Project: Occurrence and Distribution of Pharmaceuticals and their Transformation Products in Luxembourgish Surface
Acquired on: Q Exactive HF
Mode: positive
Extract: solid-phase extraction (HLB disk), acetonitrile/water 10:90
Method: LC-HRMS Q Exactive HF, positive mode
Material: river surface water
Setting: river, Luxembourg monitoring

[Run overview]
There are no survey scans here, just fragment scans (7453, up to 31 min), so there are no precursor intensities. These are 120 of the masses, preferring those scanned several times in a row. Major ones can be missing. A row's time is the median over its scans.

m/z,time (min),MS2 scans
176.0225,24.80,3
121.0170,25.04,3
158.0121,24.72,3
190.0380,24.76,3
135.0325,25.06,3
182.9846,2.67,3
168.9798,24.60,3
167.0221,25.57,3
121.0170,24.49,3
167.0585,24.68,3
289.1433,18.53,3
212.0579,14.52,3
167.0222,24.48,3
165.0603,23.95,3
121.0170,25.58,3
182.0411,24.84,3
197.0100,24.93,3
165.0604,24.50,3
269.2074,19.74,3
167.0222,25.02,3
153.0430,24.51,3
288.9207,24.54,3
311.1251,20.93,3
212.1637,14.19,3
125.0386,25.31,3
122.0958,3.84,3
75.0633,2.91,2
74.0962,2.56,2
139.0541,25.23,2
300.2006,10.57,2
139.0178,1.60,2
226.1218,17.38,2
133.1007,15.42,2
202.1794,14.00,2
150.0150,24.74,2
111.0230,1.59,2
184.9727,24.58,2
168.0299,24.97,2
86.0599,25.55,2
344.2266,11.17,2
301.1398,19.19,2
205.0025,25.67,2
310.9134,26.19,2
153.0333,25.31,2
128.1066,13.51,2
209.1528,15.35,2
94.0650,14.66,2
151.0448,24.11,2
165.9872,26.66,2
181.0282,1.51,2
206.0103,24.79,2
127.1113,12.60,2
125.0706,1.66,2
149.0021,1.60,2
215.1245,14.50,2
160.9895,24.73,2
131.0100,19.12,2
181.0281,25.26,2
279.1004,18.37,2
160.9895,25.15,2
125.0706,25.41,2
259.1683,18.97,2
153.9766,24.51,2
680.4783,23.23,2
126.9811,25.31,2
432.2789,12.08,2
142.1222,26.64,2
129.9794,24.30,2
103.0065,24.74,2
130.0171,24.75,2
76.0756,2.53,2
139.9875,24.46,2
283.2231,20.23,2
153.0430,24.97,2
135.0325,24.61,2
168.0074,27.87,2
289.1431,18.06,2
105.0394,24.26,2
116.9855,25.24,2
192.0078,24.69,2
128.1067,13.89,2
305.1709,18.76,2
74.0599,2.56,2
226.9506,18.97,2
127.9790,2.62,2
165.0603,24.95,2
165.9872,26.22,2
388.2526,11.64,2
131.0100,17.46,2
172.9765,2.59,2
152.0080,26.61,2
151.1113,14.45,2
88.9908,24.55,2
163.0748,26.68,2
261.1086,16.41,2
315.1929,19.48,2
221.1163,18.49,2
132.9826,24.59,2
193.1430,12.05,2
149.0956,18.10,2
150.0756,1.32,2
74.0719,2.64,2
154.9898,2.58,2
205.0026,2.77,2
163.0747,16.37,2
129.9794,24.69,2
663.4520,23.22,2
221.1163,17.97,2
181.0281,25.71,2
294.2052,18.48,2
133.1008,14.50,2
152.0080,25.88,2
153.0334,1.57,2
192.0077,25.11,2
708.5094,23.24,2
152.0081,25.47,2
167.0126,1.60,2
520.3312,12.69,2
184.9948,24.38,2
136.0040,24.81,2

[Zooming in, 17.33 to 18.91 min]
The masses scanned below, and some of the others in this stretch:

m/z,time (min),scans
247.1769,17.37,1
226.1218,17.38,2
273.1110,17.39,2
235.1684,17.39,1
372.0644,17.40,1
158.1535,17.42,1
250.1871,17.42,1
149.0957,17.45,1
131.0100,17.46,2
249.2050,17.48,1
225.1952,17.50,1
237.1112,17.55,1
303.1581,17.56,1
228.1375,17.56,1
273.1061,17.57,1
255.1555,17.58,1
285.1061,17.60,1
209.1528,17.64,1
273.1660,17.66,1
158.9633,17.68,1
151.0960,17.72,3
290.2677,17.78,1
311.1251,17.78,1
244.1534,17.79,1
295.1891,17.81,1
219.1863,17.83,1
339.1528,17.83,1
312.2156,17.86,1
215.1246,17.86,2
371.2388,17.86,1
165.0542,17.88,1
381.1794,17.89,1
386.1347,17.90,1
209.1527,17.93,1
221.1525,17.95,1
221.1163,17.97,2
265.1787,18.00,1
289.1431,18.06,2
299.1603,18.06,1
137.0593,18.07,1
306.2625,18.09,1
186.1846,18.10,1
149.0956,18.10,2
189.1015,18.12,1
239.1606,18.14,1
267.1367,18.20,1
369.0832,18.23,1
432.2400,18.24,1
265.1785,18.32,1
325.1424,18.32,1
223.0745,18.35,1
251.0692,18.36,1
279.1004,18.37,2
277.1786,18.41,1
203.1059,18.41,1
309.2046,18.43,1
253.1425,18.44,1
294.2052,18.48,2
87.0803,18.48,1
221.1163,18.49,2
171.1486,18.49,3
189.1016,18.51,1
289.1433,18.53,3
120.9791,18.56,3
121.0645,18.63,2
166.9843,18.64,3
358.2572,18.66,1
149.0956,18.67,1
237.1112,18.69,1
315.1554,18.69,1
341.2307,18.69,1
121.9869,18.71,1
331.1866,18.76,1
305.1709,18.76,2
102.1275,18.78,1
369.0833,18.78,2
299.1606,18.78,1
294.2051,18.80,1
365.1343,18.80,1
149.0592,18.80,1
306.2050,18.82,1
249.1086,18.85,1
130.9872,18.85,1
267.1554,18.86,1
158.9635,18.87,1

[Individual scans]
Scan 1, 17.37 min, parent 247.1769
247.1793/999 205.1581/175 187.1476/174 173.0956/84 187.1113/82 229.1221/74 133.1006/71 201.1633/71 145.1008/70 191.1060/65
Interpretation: No formula scored well. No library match.

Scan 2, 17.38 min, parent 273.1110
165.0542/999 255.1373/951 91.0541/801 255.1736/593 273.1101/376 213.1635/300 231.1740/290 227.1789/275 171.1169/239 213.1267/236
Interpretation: C16H17O4+; most likely C16H16O4 as [M+H]+. No structure assigned. (p = 0.79). Likely class: Benzene and substituted derivatives.
Annotated peaks:
273.1101: C16H17O4+ precursor
171.1169: C13H15+ loss of C3H2O4
165.0542: C9H9O3+ loss of C7H8O
91.0541: C7H7+ loss of C9H10O4

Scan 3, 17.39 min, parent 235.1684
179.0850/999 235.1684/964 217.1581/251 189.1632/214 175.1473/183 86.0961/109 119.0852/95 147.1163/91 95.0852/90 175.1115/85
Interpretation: Neutral losses: H2O to 217.1581, CH2O2 to 189.1632, C2H4O2 to 175.1473. By mass alone: 147.1163 C11H15+, 119.0852 C9H11+, 95.0852 C7H11+, 86.0961 C5H12N+. No formula scored well. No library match.

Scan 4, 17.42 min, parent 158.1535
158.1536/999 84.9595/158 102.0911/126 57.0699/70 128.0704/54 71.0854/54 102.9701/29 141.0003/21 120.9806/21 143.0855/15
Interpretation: C9H20NO+; most likely C9H19NO as [M+H]+. No structure assigned.

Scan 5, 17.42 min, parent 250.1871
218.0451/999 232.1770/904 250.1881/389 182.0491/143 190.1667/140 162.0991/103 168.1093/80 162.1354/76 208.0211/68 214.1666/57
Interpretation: Neutral losses: H2O to 232.1770, C2H4O2 to 190.1667. No formula scored well. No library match.

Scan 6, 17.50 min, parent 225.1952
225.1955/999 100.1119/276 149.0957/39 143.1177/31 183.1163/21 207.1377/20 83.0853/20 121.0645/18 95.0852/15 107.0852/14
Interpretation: Tentatively Dicyclohexylurea, O=C(NC1CCCCC1)NC1CCCCC1 (C13H24N2O, [M+H]+). (p = 0.58).
Possible structures for C13H24N2O [M+H]+ (probability):
Dicyclohexylurea, O=C(NC1CCCCC1)NC1CCCCC1 (0.58)
not listed (0.42)
Annotated peaks:
225.1955: C13H25N2O+ precursor
143.1177: C7H15N2O+ loss of C6H10
121.0645: C8H9O+
107.0852: C8H11+ loss of C5H14N2O
100.1119: C6H14N+ loss of C7H11NO
95.0852: C7H11+ loss of C6H14N2O
83.0853: C6H11+ loss of C7H14N2O

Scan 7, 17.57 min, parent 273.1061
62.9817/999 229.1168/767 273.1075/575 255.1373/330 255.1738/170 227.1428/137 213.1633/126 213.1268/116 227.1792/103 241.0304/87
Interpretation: Neutral losses: CO2 to 229.1168. No formula scored well. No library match.

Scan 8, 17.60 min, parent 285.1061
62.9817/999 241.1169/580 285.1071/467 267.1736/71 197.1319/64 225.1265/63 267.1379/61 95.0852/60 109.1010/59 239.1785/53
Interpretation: Neutral losses: CO2 to 241.1169. By mass alone: 95.0852 C7H11+. No formula scored well. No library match.

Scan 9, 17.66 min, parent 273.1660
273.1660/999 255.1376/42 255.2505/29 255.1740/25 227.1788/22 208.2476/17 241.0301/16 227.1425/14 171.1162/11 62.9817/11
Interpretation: By mass alone: 171.1162 C13H15+. No formula scored well. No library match.

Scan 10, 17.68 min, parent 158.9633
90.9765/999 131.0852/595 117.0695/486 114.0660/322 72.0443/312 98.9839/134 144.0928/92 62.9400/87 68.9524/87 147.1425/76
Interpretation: Reads as salt cluster ion. This scan alone may not settle the call. (p = 0.77)

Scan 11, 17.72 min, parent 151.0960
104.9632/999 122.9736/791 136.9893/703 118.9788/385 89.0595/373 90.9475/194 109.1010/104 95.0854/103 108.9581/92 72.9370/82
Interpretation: C6H15O4+; most likely C6H14O4 as [M+H]+. No structure assigned. Much of the strong signal is not assigned to this ion.

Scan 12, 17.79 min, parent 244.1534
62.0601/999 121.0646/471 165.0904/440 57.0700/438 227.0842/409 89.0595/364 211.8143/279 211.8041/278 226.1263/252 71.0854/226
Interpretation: Ion formula C12H22NO4+; adduct and structure open. (p = 0.97). Likely class: Phenol ethers. This scan alone may not settle the call.
Annotated peaks:
165.0904: C10H13O2+
121.0646: C8H9O+
89.0595: C4H9O2+ loss of C8H13NO2
71.0854: C5H11+ loss of C7H11NO4
57.0700: C4H9+ loss of C8H13NO4

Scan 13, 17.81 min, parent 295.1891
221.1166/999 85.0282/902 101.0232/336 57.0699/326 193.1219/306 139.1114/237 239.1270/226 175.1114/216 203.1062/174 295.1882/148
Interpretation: C17H27O4+; most likely C17H26O4 as [M+H]+. No structure assigned. (p = 0.88).
Annotated peaks:
295.1882: C17H27O4+ precursor
239.1270: C13H19O4+ loss of C4H8
221.1166: C13H17O3+ loss of C4H10O
193.1219: C12H17O2+ loss of C5H10O2
175.1114: C12H15O+ loss of C5H12O3
139.1114: C9H15O+ loss of C8H12O3
101.0232: C4H5O3+ loss of C13H22O
85.0282: C4H5O2+
57.0699: C4H9+

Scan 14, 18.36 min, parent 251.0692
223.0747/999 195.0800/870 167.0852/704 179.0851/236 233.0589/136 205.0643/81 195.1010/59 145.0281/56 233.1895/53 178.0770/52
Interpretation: C16H11O3+; most likely C16H10O3 as [M+H]+. No structure assigned. (p = 0.95).
Annotated peaks:
233.0589: C16H9O2+ loss of H2O
223.0747: C15H11O2+ loss of CO
205.0643: C15H9O+ loss of CH2O2
195.0800: C14H11O+ loss of C2O2
179.0851: C14H11+ loss of C2O3
167.0852: C13H11+ loss of C3O3
145.0281: C9H5O2+ loss of C7H6O

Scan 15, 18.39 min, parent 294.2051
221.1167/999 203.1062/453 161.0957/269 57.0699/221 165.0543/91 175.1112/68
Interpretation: Ion formula C17H28NO3+; adduct and structure open. (p = 1.00). Likely class: Benzene and substituted derivatives.
Annotated peaks:
221.1167: C13H17O3+ loss of C4H11N
175.1112: C12H15O+ loss of C5H13NO2
165.0543: C9H9O3+ loss of C8H19N
161.0957: C11H13O+ loss of C6H15NO2
57.0699: C4H9+

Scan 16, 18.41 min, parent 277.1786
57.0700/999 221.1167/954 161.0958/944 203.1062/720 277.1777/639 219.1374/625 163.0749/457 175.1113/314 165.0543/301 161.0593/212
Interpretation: Ion formula C17H25O3+; adduct and structure open. (p = 0.99).
Annotated peaks:
277.1777: C17H25O3+ precursor
221.1167: C13H17O3+ loss of C4H8
219.1374: C14H19O2+ loss of C3H6O
203.1062: C13H15O2+ loss of C4H10O
175.1113: C12H15O+ loss of C5H10O2
165.0543: C9H9O3+ loss of C8H16
163.0749: C10H11O2+ loss of C7H14O
161.0958: C11H13O+ loss of C6H12O2
161.0593: C10H9O2+ loss of C7H16O
57.0700: C4H9+

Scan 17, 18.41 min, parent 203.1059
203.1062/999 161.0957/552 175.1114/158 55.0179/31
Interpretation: Ion formula C13H15O2+; adduct and structure open. (p = 1.00).
Annotated peaks:
203.1062: C13H15O2+ precursor
175.1114: C12H15O+ loss of CO
161.0957: C11H13O+ loss of C2H2O
55.0179: C3H3O+ loss of C10H12O

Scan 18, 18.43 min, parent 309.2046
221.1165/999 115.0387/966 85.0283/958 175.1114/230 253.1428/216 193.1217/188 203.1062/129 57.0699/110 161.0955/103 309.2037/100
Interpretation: Ion formula C18H29O4+; adduct and structure open. (p = 0.97).
Annotated peaks:
309.2037: C18H29O4+ precursor
253.1428: C14H21O4+ loss of C4H8
221.1165: C13H17O3+ loss of C5H12O
193.1217: C12H17O2+ loss of C6H12O2
175.1114: C12H15O+ loss of C6H14O3
161.0955: C11H13O+ loss of C7H16O3
115.0387: C5H7O3+ loss of C13H22O
85.0283: C4H5O2+
57.0699: C4H9+

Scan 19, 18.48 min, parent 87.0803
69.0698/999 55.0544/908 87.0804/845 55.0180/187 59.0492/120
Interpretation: Ion formula C5H11O+; adduct and structure open. (p = 1.00).
Possible structures for C5H10O [M+H]+ (probability):
Cyclopentanol, OC1CCCC1 (0.12)
2-methylbutanal, CCC(C)C=O (0.12)
Tetrahydropyran, C1CCOCC1 (0.12)
Isovaleraldehyde, CC(C)CC=O (0.10)
3-ethyloxetane, CCC1COC1 (0.09)
not listed (0.45)
Annotated peaks:
87.0804: C5H11O+ precursor
69.0698: C5H9+ loss of H2O
59.0492: C3H7O+ loss of C2H4
55.0544: C4H7+ loss of CH4O

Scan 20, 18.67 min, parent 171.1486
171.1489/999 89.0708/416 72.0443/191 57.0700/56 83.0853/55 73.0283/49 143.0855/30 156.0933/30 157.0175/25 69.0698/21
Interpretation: [M+H]+ of C9H18N2O; a weak lead is 3-Cyclohexyl-1,1-dimethylurea, CN(C)C(=O)NC1CCCCC1 or something close to it. (p = 0.58).
Possible structures for C9H18N2O [M+H]+ (probability):
3-Cyclohexyl-1,1-dimethylurea, CN(C)C(=O)NC1CCCCC1 (0.25)
not listed (0.75)
Annotated peaks:
171.1489: C9H19N2O+ precursor
89.0708: C3H9N2O+ loss of C6H10
83.0853: C6H11+ loss of C3H8N2O
72.0443: C3H6NO+ loss of C6H13N
69.0698: C5H9+ loss of C4H10N2O
57.0700: C4H9+ loss of C5H10N2O

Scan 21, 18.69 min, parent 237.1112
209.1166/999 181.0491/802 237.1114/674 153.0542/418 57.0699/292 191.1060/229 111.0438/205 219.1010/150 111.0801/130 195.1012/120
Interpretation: Ion formula C13H17O4+; adduct and structure open. (p = 0.99).
Annotated peaks:
237.1114: C13H17O4+ precursor
219.1010: C13H15O3+ loss of H2O
209.1166: C12H17O3+ loss of CO
195.1012: C11H15O3+ loss of C2H2O
191.1060: C12H15O2+ loss of CH2O2
181.0491: C9H9O4+ loss of C4H8
153.0542: C8H9O3+ loss of C5H8O
111.0801: C7H11O+ loss of C6H6O3
111.0438: C6H7O2+ loss of C7H10O2
57.0699: C4H9+ loss of C9H8O4

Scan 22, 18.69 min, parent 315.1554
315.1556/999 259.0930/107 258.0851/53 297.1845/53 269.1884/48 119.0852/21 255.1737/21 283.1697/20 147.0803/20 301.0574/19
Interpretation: Ion formula C17H24NaO4+; adduct and structure open. This ion alone may not settle the call. (p = 0.91).
Annotated peaks:
315.1556: C17H24NaO4+ precursor
259.0930: C13H16NaO4+ loss of C4H8
258.0851: C13H15NaO4+•
147.0803: C10H11O+ loss of C7H13NaO3
119.0852: C9H11+ loss of C8H13NaO4

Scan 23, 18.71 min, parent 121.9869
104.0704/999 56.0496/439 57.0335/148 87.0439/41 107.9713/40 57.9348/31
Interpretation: Reads as inorganic or metal-containing ion. This scan alone may not settle the call. (p = 0.78)

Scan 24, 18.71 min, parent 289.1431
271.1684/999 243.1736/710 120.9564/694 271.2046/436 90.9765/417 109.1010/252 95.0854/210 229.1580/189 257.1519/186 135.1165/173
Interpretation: Best ion formula, uncertain: C17H21O4+. The call may need more than this one scan.

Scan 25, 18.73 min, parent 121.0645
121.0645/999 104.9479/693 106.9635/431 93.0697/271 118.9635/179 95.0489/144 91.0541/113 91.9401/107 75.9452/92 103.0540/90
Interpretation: Best ion formula, uncertain: C8H9O+.

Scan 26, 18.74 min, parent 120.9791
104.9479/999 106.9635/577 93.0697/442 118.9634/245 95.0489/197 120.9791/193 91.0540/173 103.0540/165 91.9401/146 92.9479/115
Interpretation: Reads as inorganic or metal-containing ion. (p = 0.80)

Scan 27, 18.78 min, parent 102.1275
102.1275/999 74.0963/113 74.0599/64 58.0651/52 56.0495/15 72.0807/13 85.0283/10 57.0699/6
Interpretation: Tentatively Triethylamine, CCN(CC)CC (C6H15N, [M+H]+). (p = 0.55). Likely class: Organonitrogen compounds.
Possible structures for C6H15N [M+H]+ (probability):
Triethylamine, CCN(CC)CC (0.55)
not listed (0.45)
Annotated peaks:
102.1275: C6H16N+ precursor
74.0963: C4H12N+ loss of C2H4
72.0807: C4H10N+ loss of C2H6
58.0651: C3H8N+ loss of C3H8
57.0699: C4H9+ loss of C2H7N

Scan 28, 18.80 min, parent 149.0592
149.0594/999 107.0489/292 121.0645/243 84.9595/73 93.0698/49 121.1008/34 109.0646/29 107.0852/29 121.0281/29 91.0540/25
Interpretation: Ion formula C9H9O2+; adduct and structure open. (p = 1.00).
Annotated peaks:
149.0594: C9H9O2+ precursor
121.0645: C8H9O+ loss of CO
121.0281: C7H5O2+ loss of C2H4
107.0489: C7H7O+ loss of C2H2O
93.0698: C7H9+ loss of C2O2
91.0540: C7H7+ loss of C2H2O2

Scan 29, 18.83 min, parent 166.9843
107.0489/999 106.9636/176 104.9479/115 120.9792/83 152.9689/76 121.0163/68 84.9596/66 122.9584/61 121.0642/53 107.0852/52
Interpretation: Probably not a sample metabolite as such: nickel adduct ion, NiC3H9O4+. (p = 0.57)

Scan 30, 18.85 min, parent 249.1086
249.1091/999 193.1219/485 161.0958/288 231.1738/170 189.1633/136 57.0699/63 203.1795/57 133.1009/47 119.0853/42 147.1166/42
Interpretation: By mass alone: 147.1166 C11H15+, 133.1009 C10H13+, 119.0853 C9H11+, 57.0699 C4H9+. No formula scored well. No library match.

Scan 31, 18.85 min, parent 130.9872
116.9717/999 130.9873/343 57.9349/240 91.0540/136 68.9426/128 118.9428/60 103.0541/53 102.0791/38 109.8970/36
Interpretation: Reads as inorganic or metal-containing ion. (p = 0.80)

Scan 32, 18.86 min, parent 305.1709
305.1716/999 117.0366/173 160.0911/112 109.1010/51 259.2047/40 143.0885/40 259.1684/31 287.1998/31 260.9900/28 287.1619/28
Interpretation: Best ion formula, uncertain: C16H26NaO4+.

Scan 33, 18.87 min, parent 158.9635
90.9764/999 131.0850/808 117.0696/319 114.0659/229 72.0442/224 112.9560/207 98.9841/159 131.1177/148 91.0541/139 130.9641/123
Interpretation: Reads as salt cluster ion. This scan alone may not settle the call. (p = 0.78)

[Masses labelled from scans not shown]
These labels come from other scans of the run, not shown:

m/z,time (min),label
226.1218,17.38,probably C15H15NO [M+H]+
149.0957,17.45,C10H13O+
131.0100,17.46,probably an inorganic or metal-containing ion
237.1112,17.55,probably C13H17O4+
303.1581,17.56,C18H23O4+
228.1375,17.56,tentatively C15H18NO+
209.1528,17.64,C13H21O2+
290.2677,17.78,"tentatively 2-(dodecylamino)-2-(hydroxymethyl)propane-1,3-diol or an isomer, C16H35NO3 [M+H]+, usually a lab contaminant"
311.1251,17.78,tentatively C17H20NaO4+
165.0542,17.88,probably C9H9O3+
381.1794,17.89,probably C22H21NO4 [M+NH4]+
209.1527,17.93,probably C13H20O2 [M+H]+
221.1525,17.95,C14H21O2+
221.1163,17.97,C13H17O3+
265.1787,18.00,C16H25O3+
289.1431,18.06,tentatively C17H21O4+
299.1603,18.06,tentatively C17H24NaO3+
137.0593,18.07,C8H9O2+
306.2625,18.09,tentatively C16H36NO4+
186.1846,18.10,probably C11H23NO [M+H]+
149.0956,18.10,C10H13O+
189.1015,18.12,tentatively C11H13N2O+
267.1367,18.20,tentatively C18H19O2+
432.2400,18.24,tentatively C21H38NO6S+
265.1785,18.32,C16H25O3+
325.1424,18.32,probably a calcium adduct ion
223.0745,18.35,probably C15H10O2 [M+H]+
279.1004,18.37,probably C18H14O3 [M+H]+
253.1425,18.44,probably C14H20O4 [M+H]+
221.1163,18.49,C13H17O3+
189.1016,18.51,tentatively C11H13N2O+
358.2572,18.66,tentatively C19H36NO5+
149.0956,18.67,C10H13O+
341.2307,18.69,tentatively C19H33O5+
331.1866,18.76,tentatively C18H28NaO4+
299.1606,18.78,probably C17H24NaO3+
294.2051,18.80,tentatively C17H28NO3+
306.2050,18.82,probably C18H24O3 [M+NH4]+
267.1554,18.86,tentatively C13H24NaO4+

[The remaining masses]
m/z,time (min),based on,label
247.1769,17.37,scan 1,unlabelled
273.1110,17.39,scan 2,probably C16H16O4 [M+H]+
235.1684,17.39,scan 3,unlabelled
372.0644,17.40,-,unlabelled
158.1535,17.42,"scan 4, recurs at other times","probably C9H19NO [M+H]+ (perhaps background, or a peak's tail)"
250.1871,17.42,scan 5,unlabelled
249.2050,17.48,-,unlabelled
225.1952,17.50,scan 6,"tentatively Dicyclohexylurea, C13H24N2O [M+H]+, usually a lab contaminant"
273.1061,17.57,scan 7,unlabelled
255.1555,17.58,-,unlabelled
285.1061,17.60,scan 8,unlabelled
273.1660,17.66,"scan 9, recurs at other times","unlabelled (perhaps background, or a peak's tail)"
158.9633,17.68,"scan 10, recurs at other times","probably a salt cluster ion (perhaps background, or a peak's tail)"
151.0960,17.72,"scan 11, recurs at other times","probably C6H14O4 [M+H]+ (the spectrum may be mixed) (perhaps background, or a peak's tail)"
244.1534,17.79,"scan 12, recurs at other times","probably C12H22NO4+ (perhaps background, or a peak's tail)"
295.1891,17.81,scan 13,probably C17H26O4 [M+H]+
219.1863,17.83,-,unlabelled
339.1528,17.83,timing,probably [M+2Na-H]+ of the molecule that gives 295.1891 (C17H26O4)
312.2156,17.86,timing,probably [M+NH4]+ of the molecule that gives 295.1891 (C17H26O4)
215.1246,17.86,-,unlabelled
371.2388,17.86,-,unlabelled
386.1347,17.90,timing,probably [M+Na]+ of the molecule that gives 381.1794 (C22H21NO4)
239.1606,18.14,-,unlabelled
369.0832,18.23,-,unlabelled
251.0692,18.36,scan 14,probably C16H10O3 [M+H]+
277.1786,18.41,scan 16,C17H25O3+
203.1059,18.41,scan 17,C13H15O2+
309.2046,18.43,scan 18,C18H29O4+
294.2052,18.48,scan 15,C17H28NO3+
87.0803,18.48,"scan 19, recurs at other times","C5H11O+ (perhaps background, or a peak's tail)"
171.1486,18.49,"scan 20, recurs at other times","tentatively 3-Cyclohexyl-1,1-dimethylurea or an isomer, C9H18N2O [M+H]+ (perhaps background, or a peak's tail)"
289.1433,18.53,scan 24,tentatively C17H21O4+
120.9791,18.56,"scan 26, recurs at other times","probably an inorganic or metal-containing ion (perhaps background, or a peak's tail)"
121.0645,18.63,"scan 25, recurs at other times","tentatively C8H9O+ (perhaps background, or a peak's tail)"
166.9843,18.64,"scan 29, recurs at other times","probably a nickel adduct ion (perhaps background, or a peak's tail)"
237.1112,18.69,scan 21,C13H17O4+
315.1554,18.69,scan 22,probably C17H24NaO4+
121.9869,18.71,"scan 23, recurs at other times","probably an inorganic or metal-containing ion (perhaps background, or a peak's tail)"
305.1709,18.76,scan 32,tentatively C16H26NaO4+
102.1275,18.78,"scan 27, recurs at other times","tentatively Triethylamine, C6H15N [M+H]+, usually a lab contaminant (perhaps background, or a peak's tail)"
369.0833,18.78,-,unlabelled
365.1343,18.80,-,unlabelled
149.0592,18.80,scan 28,C9H9O2+
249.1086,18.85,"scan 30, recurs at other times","unlabelled (perhaps background, or a peak's tail)"
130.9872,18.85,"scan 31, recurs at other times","probably an inorganic or metal-containing ion (perhaps background, or a peak's tail)"
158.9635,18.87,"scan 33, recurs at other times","probably a salt cluster ion (perhaps background, or a peak's tail)"

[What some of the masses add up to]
- At 17.81 min, 3 masses probably come from one molecule, C17H26O4: 295.1891 [M+H]+, 312.2156 [M+NH4]+ and 339.1528 [M+2Na-H]+.
- At 17.89 min, 2 masses probably come from one molecule, C22H21NO4: 381.1794 [M+NH4]+ and 386.1347 [M+Na]+.